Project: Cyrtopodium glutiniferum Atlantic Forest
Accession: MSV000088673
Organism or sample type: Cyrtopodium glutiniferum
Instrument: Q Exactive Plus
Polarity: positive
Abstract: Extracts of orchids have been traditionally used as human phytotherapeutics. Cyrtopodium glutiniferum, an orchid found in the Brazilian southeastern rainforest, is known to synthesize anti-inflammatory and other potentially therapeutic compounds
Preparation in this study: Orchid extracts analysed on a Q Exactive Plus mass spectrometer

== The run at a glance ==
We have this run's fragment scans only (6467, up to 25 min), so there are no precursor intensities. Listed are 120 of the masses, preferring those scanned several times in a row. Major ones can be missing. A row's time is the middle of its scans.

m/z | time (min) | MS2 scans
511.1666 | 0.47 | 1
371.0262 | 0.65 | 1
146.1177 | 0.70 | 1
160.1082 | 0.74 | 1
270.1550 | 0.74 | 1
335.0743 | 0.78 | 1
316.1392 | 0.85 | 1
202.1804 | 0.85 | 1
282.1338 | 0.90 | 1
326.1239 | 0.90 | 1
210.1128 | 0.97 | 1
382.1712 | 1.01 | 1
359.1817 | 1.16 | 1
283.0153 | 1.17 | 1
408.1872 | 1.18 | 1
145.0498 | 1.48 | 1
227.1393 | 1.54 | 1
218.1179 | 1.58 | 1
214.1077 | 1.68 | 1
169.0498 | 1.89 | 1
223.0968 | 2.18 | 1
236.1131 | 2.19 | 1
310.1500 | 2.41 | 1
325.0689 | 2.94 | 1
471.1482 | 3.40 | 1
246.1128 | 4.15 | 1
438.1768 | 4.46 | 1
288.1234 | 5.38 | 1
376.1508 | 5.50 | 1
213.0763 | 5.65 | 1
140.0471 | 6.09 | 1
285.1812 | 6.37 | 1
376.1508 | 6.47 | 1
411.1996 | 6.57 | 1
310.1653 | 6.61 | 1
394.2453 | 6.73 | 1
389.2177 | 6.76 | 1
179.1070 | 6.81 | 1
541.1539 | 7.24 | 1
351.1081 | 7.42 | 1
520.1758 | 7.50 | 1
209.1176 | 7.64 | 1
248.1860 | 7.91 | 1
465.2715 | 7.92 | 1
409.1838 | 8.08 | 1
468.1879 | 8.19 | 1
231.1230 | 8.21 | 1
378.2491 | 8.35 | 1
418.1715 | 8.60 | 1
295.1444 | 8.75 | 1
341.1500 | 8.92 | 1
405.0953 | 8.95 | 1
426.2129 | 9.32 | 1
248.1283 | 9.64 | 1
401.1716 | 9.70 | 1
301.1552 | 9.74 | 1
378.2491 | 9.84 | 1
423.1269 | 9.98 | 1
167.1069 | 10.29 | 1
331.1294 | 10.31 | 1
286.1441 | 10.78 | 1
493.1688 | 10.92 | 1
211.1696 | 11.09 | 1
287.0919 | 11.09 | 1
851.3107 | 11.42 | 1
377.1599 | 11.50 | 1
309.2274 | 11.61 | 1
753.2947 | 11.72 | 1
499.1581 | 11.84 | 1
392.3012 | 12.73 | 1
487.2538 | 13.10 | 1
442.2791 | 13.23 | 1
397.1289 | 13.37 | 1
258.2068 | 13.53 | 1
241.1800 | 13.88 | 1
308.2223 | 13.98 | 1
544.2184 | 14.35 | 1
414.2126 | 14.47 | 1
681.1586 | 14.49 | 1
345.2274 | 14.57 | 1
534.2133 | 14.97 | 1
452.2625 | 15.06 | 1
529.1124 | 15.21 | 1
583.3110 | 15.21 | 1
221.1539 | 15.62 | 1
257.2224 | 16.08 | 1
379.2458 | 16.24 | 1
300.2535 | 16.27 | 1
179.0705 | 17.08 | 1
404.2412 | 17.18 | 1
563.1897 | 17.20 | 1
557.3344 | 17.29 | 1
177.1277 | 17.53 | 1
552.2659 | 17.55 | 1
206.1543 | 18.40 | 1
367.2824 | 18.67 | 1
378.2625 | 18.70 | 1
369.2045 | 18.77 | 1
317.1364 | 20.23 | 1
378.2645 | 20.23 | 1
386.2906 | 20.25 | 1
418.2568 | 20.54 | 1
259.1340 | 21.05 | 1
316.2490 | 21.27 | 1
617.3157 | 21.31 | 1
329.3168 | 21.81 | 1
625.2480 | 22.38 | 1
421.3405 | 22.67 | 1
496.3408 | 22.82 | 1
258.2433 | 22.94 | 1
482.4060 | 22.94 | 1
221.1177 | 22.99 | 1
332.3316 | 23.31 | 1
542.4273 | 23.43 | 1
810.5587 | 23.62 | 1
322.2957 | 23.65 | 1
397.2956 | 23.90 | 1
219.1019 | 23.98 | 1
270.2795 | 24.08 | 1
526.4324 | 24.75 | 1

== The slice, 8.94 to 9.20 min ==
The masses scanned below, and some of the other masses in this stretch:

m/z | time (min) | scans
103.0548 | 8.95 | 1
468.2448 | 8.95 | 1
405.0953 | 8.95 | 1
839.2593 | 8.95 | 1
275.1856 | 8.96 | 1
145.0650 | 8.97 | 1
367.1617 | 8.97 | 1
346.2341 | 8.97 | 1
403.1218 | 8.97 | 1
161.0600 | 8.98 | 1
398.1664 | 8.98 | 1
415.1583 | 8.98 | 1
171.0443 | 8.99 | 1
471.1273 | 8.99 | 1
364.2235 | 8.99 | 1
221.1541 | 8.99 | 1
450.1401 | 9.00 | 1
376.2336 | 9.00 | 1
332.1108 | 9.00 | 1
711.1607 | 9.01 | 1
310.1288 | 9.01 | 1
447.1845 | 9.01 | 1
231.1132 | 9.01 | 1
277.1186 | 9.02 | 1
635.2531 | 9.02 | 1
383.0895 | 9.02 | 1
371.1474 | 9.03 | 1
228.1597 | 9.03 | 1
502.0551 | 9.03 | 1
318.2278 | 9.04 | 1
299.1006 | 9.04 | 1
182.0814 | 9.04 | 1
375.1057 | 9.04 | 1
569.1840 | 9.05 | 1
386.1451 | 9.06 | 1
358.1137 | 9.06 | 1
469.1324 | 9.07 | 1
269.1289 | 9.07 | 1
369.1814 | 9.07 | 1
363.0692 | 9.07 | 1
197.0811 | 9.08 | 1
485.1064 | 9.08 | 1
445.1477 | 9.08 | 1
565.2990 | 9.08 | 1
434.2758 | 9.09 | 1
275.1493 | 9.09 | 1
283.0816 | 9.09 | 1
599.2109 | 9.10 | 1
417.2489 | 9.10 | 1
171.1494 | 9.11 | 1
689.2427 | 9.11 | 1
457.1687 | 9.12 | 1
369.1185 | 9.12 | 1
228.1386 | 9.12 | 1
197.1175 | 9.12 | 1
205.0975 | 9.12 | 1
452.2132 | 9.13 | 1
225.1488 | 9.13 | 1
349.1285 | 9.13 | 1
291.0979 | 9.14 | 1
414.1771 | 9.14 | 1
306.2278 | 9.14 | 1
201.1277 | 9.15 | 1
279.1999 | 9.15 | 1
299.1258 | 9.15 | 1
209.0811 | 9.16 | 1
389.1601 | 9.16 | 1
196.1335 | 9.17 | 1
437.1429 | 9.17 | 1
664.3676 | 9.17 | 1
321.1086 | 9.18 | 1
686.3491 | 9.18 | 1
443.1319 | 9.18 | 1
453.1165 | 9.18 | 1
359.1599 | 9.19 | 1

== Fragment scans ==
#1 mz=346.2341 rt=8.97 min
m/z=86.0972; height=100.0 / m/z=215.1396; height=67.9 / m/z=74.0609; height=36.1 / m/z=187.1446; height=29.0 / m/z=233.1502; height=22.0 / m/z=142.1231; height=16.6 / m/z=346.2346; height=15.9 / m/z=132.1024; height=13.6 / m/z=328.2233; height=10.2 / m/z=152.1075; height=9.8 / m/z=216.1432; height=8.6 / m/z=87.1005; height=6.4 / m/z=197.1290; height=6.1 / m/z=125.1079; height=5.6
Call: Likely formula C16H31N3O5 ([M+H]+, ion C16H32N3O5+). Confidence 0.96. Likely class: Polypeptides.
Assigned peaks:
- 74.0609: C3H8NO+
- 86.0972: C5H12N+
- 125.1079: C7H13N2+
- 132.1024: C6H14NO2+
- 142.1231: C8H16NO+
- 152.1075: C9H14NO+
- 187.1446: C9H19N2O2+
- 197.1290: C10H17N2O2+
- 215.1396: C10H19N2O3+
- 233.1502: C10H21N2O4+
- 346.2346: precursor
Possible structures for C16H31N3O5 [M+H]+ (probability):
- Thr-Ile-Ile, CCC(C)C(NC(=O)C(NC(=O)C(N)C(C)O)C(C)CC)C(=O)O, p=13%
- Thr-Ile-Leu, CCC(C)C(NC(=O)C(N)C(C)O)C(=O)NC(CC(C)C)C(=O)O, p=7%
- Thr-Leu-Ile, CCC(C)C(NC(=O)C(CC(C)C)NC(=O)C(N)C(C)O)C(=O)O, p=5%
- none of these, p=75%

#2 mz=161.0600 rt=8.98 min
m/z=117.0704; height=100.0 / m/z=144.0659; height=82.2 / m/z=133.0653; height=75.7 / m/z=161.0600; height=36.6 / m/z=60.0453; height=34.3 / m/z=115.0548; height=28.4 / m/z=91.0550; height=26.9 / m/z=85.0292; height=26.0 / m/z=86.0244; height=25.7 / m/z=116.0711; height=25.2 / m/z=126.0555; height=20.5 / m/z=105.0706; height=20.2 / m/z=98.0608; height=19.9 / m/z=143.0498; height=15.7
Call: The ion is C10H9O2+. May be an in-source fragment. Confidence 1.00.
Assigned peaks:
- 85.0292: C4H5O2+
- 91.0550: C7H7+
- 105.0706: C8H9+
- 115.0548: C9H7+
- 117.0704: C9H9+
- 133.0653: C9H9O+
- 143.0498: C10H7O+
- 161.0600: precursor

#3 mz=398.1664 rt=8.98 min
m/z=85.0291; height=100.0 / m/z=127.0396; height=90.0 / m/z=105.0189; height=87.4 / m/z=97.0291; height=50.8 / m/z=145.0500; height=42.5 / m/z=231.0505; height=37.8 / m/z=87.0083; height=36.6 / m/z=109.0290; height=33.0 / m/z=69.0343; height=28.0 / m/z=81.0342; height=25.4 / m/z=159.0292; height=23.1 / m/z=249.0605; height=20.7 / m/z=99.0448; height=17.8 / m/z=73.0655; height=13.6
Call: Likely formula C15H24O11 ([M+NH4]+, ion C15H28NO11+). Confidence 0.97.
Assigned peaks:
- 69.0343: C4H5O+
- 73.0655: C4H9O+
- 81.0342: C5H5O+
- 85.0291: C4H5O2+
- 87.0083: C3H3O3+
- 97.0291: C5H5O2+
- 99.0448: C5H7O2+
- 105.0189: C3H5O4+
- 109.0290: C6H5O2+
- 127.0396: C6H7O3+
- 145.0500: C6H9O4+
- 159.0292: C6H7O5+

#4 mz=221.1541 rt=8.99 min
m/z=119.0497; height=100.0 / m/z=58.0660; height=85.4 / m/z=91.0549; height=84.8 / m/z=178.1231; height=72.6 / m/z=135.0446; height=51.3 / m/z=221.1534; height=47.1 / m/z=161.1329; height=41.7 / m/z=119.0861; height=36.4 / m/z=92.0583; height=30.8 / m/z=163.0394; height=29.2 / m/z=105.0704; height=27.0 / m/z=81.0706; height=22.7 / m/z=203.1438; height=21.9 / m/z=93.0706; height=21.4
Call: The ion is C14H21O2+. Confidence 0.99.
Assigned peaks:
- 81.0706: C6H9+
- 91.0549: C7H7+
- 93.0706: C7H9+
- 105.0704: C8H9+
- 119.0497: C8H7O+
- 119.0861: C9H11+
- 135.0446: C8H7O2+
- 161.1329: C12H17+
- 203.1438: C14H19O+
- 221.1534: precursor

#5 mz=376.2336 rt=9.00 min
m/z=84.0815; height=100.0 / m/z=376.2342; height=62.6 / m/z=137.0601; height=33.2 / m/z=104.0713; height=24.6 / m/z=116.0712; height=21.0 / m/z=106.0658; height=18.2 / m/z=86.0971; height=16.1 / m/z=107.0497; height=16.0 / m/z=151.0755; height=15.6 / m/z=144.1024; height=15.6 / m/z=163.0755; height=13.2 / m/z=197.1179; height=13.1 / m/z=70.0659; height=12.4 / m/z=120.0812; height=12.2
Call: Tentative composition C18H34NO7+. The call may need more than this one scan. Confidence 0.60.
Assigned peaks:
- 107.0497: C7H7O+
- 137.0601: C8H9O2+
- 151.0755: C9H11O2+
- 163.0755: C10H11O2+
- 197.1179: C11H17O3+
- 376.2342: precursor

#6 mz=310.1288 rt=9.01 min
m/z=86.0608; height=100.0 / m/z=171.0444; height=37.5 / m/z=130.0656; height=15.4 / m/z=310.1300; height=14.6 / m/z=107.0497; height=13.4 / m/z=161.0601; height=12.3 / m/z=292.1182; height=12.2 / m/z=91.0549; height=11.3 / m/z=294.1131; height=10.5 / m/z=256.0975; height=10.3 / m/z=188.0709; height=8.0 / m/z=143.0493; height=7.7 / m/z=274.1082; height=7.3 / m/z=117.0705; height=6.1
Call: Likely formula C15H19NO6 ([M+H]+, ion C15H20NO6+). Confidence 0.98.
Assigned peaks:
- 86.0608: C4H8NO+
- 91.0549: C7H7+
- 107.0497: C7H7O+
- 117.0705: C9H9+
- 130.0656: C9H8N+
- 143.0493: C10H7O+
- 161.0601: C10H9O2+
- 188.0709: C11H10NO2+
- 256.0975: C15H14NO3+
- 274.1082: C15H16NO4+
- 310.1300: precursor

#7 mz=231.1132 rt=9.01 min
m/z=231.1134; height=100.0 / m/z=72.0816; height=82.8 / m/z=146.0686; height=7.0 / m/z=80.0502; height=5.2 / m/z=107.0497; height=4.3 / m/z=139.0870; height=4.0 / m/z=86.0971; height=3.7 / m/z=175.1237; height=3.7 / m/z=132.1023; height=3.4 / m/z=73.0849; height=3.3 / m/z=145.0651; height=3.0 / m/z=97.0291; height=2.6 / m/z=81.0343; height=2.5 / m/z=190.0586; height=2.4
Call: The ion is C13H15N2O2+. Confidence 0.96.
Assigned peaks:
- 72.0816: C4H10N+
- 80.0502: C5H6N+
- 107.0497: C7H7O+
- 139.0870: C7H11N2O+
- 175.1237: C11H15N2+
- 231.1134: precursor

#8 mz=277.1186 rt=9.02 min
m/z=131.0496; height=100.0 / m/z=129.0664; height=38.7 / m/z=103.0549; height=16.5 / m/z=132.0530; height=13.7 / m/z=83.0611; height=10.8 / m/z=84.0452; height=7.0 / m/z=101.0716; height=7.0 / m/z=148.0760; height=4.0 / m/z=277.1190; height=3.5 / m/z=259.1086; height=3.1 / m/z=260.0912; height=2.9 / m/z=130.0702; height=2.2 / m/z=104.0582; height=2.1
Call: Likely formula C14H16N2O4 ([M+H]+, ion C14H17N2O4+). Confidence 0.96.
Assigned peaks:
- 83.0611: C4H7N2+
- 84.0452: C4H6NO+
- 101.0716: C4H9N2O+
- 103.0549: C8H7+
- 129.0664: C5H9N2O2+
- 131.0496: C9H7O+
- 277.1190: precursor
Possible structures for C14H16N2O4 [M+H]+ (probability):
- NC(=O)CCC(NC(=O)C=Cc1ccccc1)C(=O)O (in silico), p=20%
- none of these, p=80%

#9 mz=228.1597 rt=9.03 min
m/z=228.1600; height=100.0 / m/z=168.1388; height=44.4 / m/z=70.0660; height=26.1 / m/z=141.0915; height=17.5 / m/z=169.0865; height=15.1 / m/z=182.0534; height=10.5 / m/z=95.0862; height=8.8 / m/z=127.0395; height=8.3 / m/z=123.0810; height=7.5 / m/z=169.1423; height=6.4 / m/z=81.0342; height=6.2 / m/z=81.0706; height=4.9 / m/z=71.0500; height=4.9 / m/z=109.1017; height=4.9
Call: The ion is C12H22NO3+. Confidence 1.00.
Assigned peaks:
- 71.0500: C4H7O+
- 81.0342: C5H5O+
- 81.0706: C6H9+
- 95.0862: C7H11+
- 109.1017: C8H13+
- 123.0810: C8H11O+
- 127.0395: C6H7O3+
- 141.0915: C8H13O2+
- 168.1388: C10H18NO+
- 169.0865: C9H13O3+
- 228.1600: precursor

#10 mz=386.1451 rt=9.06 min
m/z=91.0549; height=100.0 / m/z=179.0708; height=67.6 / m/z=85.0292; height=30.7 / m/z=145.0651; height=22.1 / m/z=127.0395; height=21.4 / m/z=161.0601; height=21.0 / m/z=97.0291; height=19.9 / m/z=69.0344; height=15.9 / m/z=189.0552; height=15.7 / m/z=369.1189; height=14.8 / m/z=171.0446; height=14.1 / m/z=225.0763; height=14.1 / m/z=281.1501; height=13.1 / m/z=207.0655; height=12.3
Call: Likely formula C17H20O9 ([M+NH4]+, ion C17H24NO9+). Confidence 0.98.
Assigned peaks:
- 69.0344: C4H5O+
- 85.0292: C4H5O2+
- 91.0549: C7H7+
- 97.0291: C5H5O2+
- 127.0395: C6H7O3+
- 145.0651: C10H9O+
- 161.0601: C10H9O2+
- 171.0446: C11H7O2+
- 179.0708: C10H11O3+
- 189.0552: C11H9O3+
- 207.0655: C11H11O4+
- 225.0763: C11H13O5+
- 369.1189: C17H21O9+

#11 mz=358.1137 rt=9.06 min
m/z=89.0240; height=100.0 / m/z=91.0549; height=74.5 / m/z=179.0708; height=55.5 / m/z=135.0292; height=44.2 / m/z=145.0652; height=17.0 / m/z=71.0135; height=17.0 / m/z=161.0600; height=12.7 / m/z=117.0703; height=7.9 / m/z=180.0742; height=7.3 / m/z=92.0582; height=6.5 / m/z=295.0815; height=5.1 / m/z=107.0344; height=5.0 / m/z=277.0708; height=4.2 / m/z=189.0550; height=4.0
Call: The ion is C15H20NO9+. Confidence 0.98.
Assigned peaks:
- 71.0135: C3H3O2+
- 89.0240: C3H5O3+
- 91.0549: C7H7+
- 107.0344: C3H7O4+
- 117.0703: C9H9+
- 135.0292: C4H7O5+
- 145.0652: C10H9O+
- 161.0600: C10H9O2+
- 179.0708: C10H11O3+
- 189.0550: C11H9O3+

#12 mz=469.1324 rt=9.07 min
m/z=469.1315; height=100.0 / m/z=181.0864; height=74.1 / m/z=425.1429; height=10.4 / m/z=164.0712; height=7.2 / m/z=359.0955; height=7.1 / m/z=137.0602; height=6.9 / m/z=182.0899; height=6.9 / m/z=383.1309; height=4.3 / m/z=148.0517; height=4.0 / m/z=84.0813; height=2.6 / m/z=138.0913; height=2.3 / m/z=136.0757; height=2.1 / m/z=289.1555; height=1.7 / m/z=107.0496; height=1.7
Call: Likely formula C19H26O12 ([M+Na]+, ion C19H26NaO12+). Confidence 0.97.
Assigned peaks:
- 137.0602: C8H9O2+
- 181.0864: C10H13O3+
- 425.1429: C18H26NaO10+
- 469.1315: precursor
Possible structures for C19H26O12 [M+Na]+ (probability):
- COc1cc(COC2OC(COC(=O)CC(=O)O)C(O)C(O)C2O)cc(OC)c1OC (in silico), p=19%
- none of these, p=81%

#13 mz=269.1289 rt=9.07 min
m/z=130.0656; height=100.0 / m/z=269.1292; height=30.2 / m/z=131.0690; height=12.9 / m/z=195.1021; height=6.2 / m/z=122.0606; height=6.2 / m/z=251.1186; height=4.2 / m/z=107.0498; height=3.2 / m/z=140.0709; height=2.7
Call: Likely formula C16H16N2O2 ([M+H]+, ion C16H17N2O2+). Confidence 0.97.
Assigned peaks:
- 122.0606: C7H8NO+
- 130.0656: C9H8N+
- 251.1186: C16H15N2O+
- 269.1292: precursor

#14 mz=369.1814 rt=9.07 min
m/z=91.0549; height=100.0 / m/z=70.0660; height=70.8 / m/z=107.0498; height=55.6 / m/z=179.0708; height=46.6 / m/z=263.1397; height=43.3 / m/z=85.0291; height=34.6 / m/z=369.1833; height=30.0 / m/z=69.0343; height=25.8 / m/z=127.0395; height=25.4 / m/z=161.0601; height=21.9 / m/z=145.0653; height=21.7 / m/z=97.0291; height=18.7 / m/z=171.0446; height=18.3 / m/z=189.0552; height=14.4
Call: Likely formula C21H24N2O4 ([M+H]+, ion C21H25N2O4+). Confidence 0.96.
Assigned peaks:
- 69.0343: C4H5O+
- 70.0660: C4H8N+
- 85.0291: C4H5O2+
- 91.0549: C7H7+
- 97.0291: C5H5O2+
- 107.0498: C7H7O+
- 127.0395: C6H7O3+
- 145.0653: C10H9O+
- 161.0601: C10H9O2+
- 171.0446: C11H7O2+
- 179.0708: C10H11O3+
- 189.0552: C11H9O3+
- 263.1397: C14H19N2O3+
- 369.1833: precursor

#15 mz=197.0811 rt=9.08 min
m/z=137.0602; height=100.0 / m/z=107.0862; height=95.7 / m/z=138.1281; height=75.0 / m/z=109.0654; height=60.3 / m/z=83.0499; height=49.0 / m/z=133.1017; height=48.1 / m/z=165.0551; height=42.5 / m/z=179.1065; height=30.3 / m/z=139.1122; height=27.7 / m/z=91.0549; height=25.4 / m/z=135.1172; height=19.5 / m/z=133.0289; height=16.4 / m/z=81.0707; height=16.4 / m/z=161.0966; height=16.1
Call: Likely formula C10H12O4 ([M+H]+, ion C10H13O4+). Confidence 0.88.
Assigned peaks:
- 81.0707: C6H9+
- 83.0499: C5H7O+
- 91.0549: C7H7+
- 107.0862: C8H11+
- 109.0654: C7H9O+
- 133.0289: C8H5O2+
- 137.0602: C8H9O2+
- 165.0551: C9H9O3+

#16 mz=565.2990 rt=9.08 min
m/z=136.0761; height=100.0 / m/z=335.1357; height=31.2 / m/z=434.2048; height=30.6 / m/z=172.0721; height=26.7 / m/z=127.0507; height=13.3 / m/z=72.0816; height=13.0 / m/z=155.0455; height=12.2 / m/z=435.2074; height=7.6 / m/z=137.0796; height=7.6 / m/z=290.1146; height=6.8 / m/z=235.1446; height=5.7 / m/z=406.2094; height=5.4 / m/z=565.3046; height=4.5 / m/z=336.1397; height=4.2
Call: Likely formula C26H40N6O8 ([M+H]+, ion C26H41N6O8+). Confidence 1.00.
Assigned peaks:
- 72.0816: C4H10N+
- 127.0507: C5H7N2O2+
- 136.0761: C8H10NO+
- 155.0455: C6H7N2O3+
- 172.0721: C6H10N3O3+
- 235.1446: C13H19N2O2+
- 290.1146: C14H16N3O4+
- 335.1357: C15H19N4O5+
- 406.2094: C19H28N5O5+
- 434.2048: C20H28N5O6+
- 565.3046: precursor

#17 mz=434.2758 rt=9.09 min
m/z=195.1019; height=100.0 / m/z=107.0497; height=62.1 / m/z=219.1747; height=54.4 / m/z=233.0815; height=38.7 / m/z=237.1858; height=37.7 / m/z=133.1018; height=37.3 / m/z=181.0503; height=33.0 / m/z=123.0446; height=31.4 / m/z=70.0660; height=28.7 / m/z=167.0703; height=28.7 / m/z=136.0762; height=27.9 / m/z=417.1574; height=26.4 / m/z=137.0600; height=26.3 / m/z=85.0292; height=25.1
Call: The ion is C21H40NO8+. Confidence 0.99.
Assigned peaks:
- 85.0292: C4H5O2+
- 107.0497: C7H7O+
- 123.0446: C7H7O2+
- 133.1018: C10H13+
- 137.0600: C8H9O2+
- 167.0703: C9H11O3+
- 181.0503: C9H9O4+
- 195.1019: C11H15O3+
- 219.1747: C15H23O+
- 233.0815: C13H13O4+
- 237.1858: C15H25O2+

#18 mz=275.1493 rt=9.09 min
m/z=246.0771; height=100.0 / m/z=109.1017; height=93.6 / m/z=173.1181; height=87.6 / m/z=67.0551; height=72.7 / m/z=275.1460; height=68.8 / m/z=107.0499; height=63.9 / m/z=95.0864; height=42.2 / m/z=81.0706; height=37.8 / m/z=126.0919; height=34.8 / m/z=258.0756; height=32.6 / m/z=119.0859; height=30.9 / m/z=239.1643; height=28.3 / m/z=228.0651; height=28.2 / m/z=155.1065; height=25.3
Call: Losses from the precursor: C6H12O6 to 95.0864. Small ions: 173.1181 C9H17O3+, 126.0919 C7H12NO+, 109.1017 C8H13+, 95.0864 C7H11+, 81.0706 C6H9+. No formula scored well. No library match.

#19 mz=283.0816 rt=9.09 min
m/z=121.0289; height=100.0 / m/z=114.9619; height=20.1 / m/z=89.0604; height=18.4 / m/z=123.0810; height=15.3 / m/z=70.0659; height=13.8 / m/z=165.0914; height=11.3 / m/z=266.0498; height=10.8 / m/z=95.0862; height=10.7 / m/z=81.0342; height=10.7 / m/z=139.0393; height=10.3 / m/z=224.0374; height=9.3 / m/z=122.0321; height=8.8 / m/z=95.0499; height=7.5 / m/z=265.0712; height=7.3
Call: Formula C13H14O7 ([M+H]+), rings plus double bonds: 7. No structure assigned.
Assigned peaks:
- 81.0342: C5H5O+
- 89.0604: C4H9O2+
- 95.0499: C6H7O+
- 95.0862: C7H11+
- 121.0289: C7H5O2+
- 123.0810: C8H11O+
- 139.0393: C7H7O3+
- 165.0914: C10H13O2+
- 265.0712: C13H13O6+

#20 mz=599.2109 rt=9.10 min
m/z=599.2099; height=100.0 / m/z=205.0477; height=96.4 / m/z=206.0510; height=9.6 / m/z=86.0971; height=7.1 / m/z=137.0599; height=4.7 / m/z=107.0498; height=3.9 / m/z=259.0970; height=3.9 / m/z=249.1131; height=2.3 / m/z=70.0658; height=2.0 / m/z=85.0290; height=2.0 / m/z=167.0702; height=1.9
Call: Likely formula C29H36O12 ([M+Na]+, ion C29H36NaO12+). Confidence 0.96.
Assigned peaks:
- 107.0498: C7H7O+
- 137.0599: C8H9O2+
- 205.0477: C9H10NaO4+
- 259.0970: C15H15O4+
- 599.2099: precursor

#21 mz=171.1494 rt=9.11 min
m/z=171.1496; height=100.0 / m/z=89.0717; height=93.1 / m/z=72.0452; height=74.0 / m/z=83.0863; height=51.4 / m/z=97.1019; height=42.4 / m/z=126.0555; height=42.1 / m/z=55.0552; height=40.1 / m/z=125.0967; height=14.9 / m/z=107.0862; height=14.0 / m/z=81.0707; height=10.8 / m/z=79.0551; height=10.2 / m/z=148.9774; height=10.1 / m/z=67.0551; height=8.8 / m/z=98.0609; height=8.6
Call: Likely formula C9H18N2O ([M+H]+, ion C9H19N2O+). Confidence 0.77.
Assigned peaks:
- 55.0552: C4H7+
- 67.0551: C5H7+
- 72.0452: C3H6NO+
- 79.0551: C6H7+
- 81.0707: C6H9+
- 83.0863: C6H11+
- 89.0717: C3H9N2O+
- 97.1019: C7H13+
- 98.0609: C5H8NO+
- 107.0862: C8H11+
- 125.0967: C8H13O+
- 171.1496: precursor
Possible structures for C9H18N2O [M+H]+ (probability):
- 3-Cyclohexyl-1,1-dimethylurea, CN(C)C(=O)NC1CCCCC1, p=27%
- none of these, p=73%

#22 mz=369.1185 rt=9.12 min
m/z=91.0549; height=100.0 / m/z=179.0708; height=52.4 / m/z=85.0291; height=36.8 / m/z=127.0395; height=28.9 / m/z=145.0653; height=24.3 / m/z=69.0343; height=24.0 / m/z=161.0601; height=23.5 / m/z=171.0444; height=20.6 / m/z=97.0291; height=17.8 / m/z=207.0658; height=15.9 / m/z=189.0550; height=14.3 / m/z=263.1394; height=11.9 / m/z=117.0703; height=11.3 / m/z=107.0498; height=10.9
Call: Comes out with scan 10, and together they fit one molecule, C17H20O9, as [M+NH4]+ there and [M+H]+ here. The ion is then C17H21O9+.
Assigned peaks:
- 69.0343: C4H5O+
- 85.0291: C4H5O2+
- 91.0549: C7H7+
- 97.0291: C5H5O2+
- 107.0498: C7H7O+
- 117.0703: C9H9+
- 127.0395: C6H7O3+
- 145.0653: C10H9O+
- 161.0601: C10H9O2+
- 171.0444: C11H7O2+
- 179.0708: C10H11O3+
- 189.0550: C11H9O3+
- 207.0658: C11H11O4+

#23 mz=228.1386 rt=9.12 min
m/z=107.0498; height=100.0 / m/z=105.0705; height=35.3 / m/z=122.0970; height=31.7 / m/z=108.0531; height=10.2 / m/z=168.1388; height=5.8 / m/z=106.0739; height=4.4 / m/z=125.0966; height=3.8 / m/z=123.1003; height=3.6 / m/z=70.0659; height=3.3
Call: Likely formula C15H17NO ([M+H]+, ion C15H18NO+). Confidence 1.00.
Assigned peaks:
- 105.0705: C8H9+
- 107.0498: C7H7O+
- 122.0970: C8H12N+
Possible structures for C15H17NO [M+H]+ (probability):
- 4-[(2-phenylethylamino)methyl]phenol, Oc1ccc(CNCCc2ccccc2)cc1, p=34%
- 2-[(2-phenylethylamino)methyl]phenol, Oc1ccccc1CNCCc1ccccc1, p=6%
- none of these, p=60%

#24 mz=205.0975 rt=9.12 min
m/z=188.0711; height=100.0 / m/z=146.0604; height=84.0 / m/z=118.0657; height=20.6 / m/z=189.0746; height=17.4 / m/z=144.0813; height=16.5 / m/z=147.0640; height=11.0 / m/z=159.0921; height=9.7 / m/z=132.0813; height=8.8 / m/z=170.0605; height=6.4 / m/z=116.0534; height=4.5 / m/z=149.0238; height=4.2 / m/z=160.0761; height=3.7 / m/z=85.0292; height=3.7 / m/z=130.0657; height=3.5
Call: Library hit: Tryptophan; C11H12N2O2; [M+H]+; NC(Cc1c[nH]c2ccccc12)C(=O)O. Alternative with the same formula: O=C(O)CNCc1c[nH]c2ccccc12.
Assigned peaks:
- 118.0657: C8H8N+
- 130.0657: C9H8N+
- 132.0813: C9H10N+
- 144.0813: C10H10N+
- 146.0604: C9H8NO+
- 159.0921: C10H11N2+
- 160.0761: C10H10NO+
- 170.0605: C11H8NO+
- 188.0711: C11H10NO2+

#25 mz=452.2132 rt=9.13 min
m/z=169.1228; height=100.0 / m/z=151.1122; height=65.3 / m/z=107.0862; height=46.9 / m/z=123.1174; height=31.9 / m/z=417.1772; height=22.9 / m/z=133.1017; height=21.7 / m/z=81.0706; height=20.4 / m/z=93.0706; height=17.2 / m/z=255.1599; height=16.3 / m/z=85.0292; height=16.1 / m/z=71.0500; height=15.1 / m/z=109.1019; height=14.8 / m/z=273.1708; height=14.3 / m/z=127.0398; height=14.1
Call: Likely formula C19H30O11 ([M+NH4]+, ion C19H34NO11+). Confidence 0.97.
Assigned peaks:
- 71.0500: C4H7O+
- 81.0706: C6H9+
- 85.0292: C4H5O2+
- 93.0706: C7H9+
- 107.0862: C8H11+
- 109.1019: C8H13+
- 123.1174: C9H15+
- 127.0398: C6H7O3+
- 133.1017: C10H13+
- 151.1122: C10H15O+
- 169.1228: C10H17O2+
- 255.1599: C14H23O4+
- 273.1708: C14H25O5+
- 417.1772: C19H29O10+

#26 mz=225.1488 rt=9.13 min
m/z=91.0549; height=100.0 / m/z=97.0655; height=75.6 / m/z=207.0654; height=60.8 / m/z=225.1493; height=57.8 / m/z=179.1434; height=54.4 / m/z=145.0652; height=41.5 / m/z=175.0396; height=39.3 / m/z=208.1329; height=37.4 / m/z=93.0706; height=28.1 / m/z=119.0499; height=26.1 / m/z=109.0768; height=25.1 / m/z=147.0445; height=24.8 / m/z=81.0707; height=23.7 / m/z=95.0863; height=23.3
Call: The ion is C13H21O3+. Confidence 0.99.
Assigned peaks:
- 81.0707: C6H9+
- 91.0549: C7H7+
- 93.0706: C7H9+
- 95.0863: C7H11+
- 97.0655: C6H9O+
- 119.0499: C8H7O+
- 145.0652: C10H9O+
- 179.1434: C12H19O+
- 225.1493: precursor

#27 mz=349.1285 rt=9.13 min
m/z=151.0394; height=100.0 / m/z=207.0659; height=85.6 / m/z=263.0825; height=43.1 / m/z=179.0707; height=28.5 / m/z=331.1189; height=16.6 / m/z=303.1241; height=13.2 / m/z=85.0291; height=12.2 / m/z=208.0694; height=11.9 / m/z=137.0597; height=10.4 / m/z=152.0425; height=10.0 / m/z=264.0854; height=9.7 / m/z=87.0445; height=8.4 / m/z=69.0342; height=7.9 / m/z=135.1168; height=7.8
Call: Likely formula C18H20O7 ([M+H]+, ion C18H21O7+). Confidence 0.98.
Assigned peaks:
- 69.0342: C4H5O+
- 85.0291: C4H5O2+
- 87.0445: C4H7O2+
- 135.1168: C10H15+
- 137.0597: C8H9O2+
- 151.0394: C8H7O3+
- 179.0707: C10H11O3+
- 207.0659: C11H11O4+
- 303.1241: C17H19O5+
- 331.1189: C18H19O6+
Possible structures for C18H20O7 [M+H]+ (probability):
- COc1cc(C(=O)C(CO)c2cc(OC)c(O)c(OC)c2)ccc1O, p=10%
- none of these, p=90%

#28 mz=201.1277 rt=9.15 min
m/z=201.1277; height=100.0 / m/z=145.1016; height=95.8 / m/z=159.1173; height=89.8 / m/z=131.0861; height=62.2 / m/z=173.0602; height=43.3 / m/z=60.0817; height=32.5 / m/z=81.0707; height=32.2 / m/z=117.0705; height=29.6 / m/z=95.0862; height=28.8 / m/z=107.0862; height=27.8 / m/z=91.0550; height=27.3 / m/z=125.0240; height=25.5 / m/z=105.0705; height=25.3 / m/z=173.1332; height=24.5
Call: The ion is C14H17O+. Confidence 0.93.
Assigned peaks:
- 81.0707: C6H9+
- 91.0550: C7H7+
- 95.0862: C7H11+
- 105.0705: C8H9+
- 107.0862: C8H11+
- 117.0705: C9H9+
- 131.0861: C10H11+
- 145.1016: C11H13+
- 159.1173: C12H15+
- 173.1332: C13H17+
- 201.1277: precursor

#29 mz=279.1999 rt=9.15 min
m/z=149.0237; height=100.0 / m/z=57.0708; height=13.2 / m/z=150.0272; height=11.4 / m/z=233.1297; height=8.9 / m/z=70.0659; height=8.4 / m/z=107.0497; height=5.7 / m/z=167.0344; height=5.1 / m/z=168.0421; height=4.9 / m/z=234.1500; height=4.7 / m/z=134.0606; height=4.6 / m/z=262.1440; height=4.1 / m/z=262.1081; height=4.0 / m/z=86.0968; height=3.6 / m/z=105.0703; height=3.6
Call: The ion is C13H28NO5+. The selected precursor is its M+1 isotope peak.

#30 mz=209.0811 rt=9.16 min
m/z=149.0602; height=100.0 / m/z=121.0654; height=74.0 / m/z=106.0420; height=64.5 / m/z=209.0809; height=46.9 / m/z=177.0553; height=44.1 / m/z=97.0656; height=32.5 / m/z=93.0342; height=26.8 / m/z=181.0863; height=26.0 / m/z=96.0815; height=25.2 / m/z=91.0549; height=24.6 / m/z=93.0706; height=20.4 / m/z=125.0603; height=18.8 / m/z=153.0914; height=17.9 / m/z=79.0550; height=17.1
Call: The ion is C11H13O4+. Confidence 1.00.
Assigned peaks:
- 79.0550: C6H7+
- 91.0549: C7H7+
- 93.0342: C6H5O+
- 93.0706: C7H9+
- 97.0656: C6H9O+
- 106.0420: C7H6O+•
- 121.0654: C8H9O+
- 125.0603: C7H9O2+
- 149.0602: C9H9O2+
- 153.0914: C9H13O2+
- 177.0553: C10H9O3+
- 181.0863: C10H13O3+
- 209.0809: precursor

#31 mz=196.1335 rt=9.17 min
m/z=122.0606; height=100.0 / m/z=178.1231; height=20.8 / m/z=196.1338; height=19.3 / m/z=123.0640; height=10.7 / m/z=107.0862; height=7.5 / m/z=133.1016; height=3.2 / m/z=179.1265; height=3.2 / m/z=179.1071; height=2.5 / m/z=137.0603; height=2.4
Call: The ion is C11H18NO2+. Confidence 1.00.
Assigned peaks:
- 107.0862: C8H11+
- 122.0606: C7H8NO+
- 178.1231: C11H16NO+
- 196.1338: precursor

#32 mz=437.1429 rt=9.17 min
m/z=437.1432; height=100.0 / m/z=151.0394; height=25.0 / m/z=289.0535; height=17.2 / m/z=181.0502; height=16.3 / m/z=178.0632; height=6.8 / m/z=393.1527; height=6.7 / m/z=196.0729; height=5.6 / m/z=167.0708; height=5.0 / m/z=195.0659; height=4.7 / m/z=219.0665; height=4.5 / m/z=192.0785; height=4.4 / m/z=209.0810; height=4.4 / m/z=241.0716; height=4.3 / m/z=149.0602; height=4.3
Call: Likely formula C19H26O10 ([M+Na]+, ion C19H26NaO10+). Confidence 0.98.
Assigned peaks:
- 149.0602: C9H9O2+
- 151.0394: C8H7O3+
- 167.0708: C9H11O3+
- 178.0632: C10H10O3+•
- 181.0502: C9H9O4+
- 192.0785: C11H12O3+•
- 195.0659: C10H11O4+
- 209.0810: C11H13O4+
- 219.0665: C12H11O4+
- 241.0716: C11H13O6+
- 289.0535: C9H14NaO9+
- 437.1432: precursor
Possible structures for C19H26O10 [M+Na]+ (probability):
- CC(CCc1ccc(O)cc1)OC1OC(COC(=O)CC(=O)O)C(O)C(O)C1O (in silico), p=10%
- CC(C)c1ccc(CO)c(OC2OC(COC(=O)CC(=O)O)C(O)C(O)C2O)c1, p=4%
- none of these, p=86%

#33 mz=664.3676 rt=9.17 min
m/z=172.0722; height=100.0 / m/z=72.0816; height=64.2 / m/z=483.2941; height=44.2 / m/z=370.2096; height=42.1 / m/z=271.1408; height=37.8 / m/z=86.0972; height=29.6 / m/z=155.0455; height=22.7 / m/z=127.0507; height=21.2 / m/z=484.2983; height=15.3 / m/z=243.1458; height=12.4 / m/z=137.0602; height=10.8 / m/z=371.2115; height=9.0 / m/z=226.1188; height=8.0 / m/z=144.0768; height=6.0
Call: Likely formula C31H49N7O9 ([M+H]+, ion C31H50N7O9+). Confidence 0.98. Likely class: Carboxylic acids and derivatives.
Assigned peaks:
- 72.0816: C4H10N+
- 86.0972: C5H12N+
- 127.0507: C5H7N2O2+
- 137.0602: C8H9O2+
- 144.0768: C5H10N3O2+
- 155.0455: C6H7N2O3+
- 172.0722: C6H10N3O3+
- 243.1458: C10H19N4O3+
- 483.2941: C22H39N6O6+

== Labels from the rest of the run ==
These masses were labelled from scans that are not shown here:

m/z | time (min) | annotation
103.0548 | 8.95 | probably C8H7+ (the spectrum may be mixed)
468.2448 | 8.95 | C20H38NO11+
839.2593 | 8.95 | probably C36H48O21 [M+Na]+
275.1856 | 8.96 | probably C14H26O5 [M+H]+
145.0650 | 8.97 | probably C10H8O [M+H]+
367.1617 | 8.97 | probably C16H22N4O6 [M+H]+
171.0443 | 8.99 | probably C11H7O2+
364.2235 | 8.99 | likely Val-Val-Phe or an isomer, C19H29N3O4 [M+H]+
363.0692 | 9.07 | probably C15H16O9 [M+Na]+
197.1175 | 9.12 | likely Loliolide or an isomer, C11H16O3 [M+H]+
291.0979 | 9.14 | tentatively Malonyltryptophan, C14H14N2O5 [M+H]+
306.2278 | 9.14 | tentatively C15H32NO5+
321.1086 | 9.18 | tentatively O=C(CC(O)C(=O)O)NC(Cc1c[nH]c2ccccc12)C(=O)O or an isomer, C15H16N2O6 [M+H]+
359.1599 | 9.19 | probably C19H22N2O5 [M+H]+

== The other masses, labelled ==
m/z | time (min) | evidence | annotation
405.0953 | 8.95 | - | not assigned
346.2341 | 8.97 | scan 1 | probably C16H31N3O5 [M+H]+
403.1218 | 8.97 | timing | probably [M+Na]+ of the molecule that gives 398.1664 (C15H24O11)
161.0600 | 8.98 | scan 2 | C10H9O2+
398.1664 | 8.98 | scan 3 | probably C15H24O11 [M+NH4]+
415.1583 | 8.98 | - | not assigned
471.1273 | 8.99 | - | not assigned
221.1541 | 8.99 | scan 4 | C14H21O2+
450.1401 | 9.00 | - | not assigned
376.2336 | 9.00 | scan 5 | tentatively C18H34NO7+
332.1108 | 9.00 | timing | probably [M+Na]+ of the molecule that gives 310.1288 (C15H19NO6)
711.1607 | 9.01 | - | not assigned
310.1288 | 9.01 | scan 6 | probably C15H19NO6 [M+H]+
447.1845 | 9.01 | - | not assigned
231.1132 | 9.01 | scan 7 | C13H15N2O2+
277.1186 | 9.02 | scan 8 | probably C14H16N2O4 [M+H]+
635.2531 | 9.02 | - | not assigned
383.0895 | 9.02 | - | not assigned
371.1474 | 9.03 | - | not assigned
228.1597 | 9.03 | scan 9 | C12H22NO3+
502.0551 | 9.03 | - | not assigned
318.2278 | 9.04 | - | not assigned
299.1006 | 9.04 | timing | probably [M+Na]+ of the molecule that gives 277.1186 (C14H16N2O4)
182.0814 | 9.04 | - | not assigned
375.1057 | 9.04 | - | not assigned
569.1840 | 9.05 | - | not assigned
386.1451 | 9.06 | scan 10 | probably C17H20O9 [M+NH4]+
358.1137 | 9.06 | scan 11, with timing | probably [M+NH4]+ of the molecule that gives 363.0692 (C15H16O9)
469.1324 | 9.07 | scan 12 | probably C19H26O12 [M+Na]+
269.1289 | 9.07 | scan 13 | probably C16H16N2O2 [M+H]+
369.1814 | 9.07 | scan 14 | probably C21H24N2O4 [M+H]+
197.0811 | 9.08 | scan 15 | probably C10H12O4 [M+H]+
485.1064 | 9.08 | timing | probably [M+K]+ of the molecule that gives 469.1324 (C19H26O12)
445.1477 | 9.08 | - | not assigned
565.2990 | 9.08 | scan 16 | probably C26H40N6O8 [M+H]+
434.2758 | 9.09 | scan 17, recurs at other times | C21H40NO8+ (perhaps background, or a peak's tail)
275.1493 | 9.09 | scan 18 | not assigned
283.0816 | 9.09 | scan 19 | probably C13H14O7 [M+H]+
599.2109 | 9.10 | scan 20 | probably C29H36O12 [M+Na]+
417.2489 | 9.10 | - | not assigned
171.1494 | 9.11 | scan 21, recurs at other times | probably C9H18N2O [M+H]+ (perhaps background, or a peak's tail)
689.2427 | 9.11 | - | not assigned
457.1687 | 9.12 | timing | probably [M+Na]+ of the molecule that gives 452.2132 (C19H30O11)
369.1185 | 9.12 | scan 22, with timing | probably [M+H]+ of the molecule that gives 386.1451 (C17H20O9)
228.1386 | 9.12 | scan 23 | probably C15H17NO [M+H]+
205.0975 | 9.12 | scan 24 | putatively Tryptophan or an isomer, C11H12N2O2 [M+H]+
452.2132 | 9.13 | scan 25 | probably C19H30O11 [M+NH4]+
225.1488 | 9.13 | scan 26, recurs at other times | C13H21O3+ (perhaps background, or a peak's tail)
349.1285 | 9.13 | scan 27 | probably C18H20O7 [M+H]+
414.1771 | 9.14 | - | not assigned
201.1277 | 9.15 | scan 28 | C14H17O+
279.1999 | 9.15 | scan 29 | perhaps an isotope peak of C13H28NO5+
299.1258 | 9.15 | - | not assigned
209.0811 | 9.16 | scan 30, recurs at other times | C11H13O4+ (perhaps background, or a peak's tail)
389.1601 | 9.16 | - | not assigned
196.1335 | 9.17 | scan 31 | C11H18NO2+
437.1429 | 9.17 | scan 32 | probably C19H26O10 [M+Na]+
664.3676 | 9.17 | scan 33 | probably C31H49N7O9 [M+H]+
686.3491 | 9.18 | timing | probably [M+Na]+ of the molecule that gives 664.3676 (C31H49N7O9)
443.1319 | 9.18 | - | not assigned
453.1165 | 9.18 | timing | probably [M+K]+ of the molecule that gives 437.1429 (C19H26O10)

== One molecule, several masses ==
- At 8.98 min, 2 masses probably come from one molecule, C15H24O11: 398.1664 [M+NH4]+ and 403.1218 [M+Na]+.
- At 9.01 min, 2 masses probably come from one molecule, C15H19NO6: 310.1288 [M+H]+ and 332.1108 [M+Na]+.
- At 9.02 min, 2 masses probably come from one molecule, C14H16N2O4: 277.1186 [M+H]+ and 299.1006 [M+Na]+.
- At 9.06 min, 2 masses probably come from one molecule, C17H20O9: 386.1451 [M+NH4]+ and 369.1185 [M+H]+.
- At 9.07 min, 2 masses probably come from one molecule, C19H26O12: 469.1324 [M+Na]+ and 485.1064 [M+K]+.
- At 9.07 min, 2 masses probably come from one molecule, C15H16O9: 363.0692 [M+Na]+ and 358.1137 [M+NH4]+.
- At 9.13 min, 2 masses probably come from one molecule, C19H30O11: 452.2132 [M+NH4]+ and 457.1687 [M+Na]+.
- At 9.17 min, 2 masses probably come from one molecule, C19H26O10: 437.1429 [M+Na]+ and 453.1165 [M+K]+.
- At 9.17 min, 2 masses probably come from one molecule, C31H49N7O9: 664.3676 [M+H]+ and 686.3491 [M+Na]+.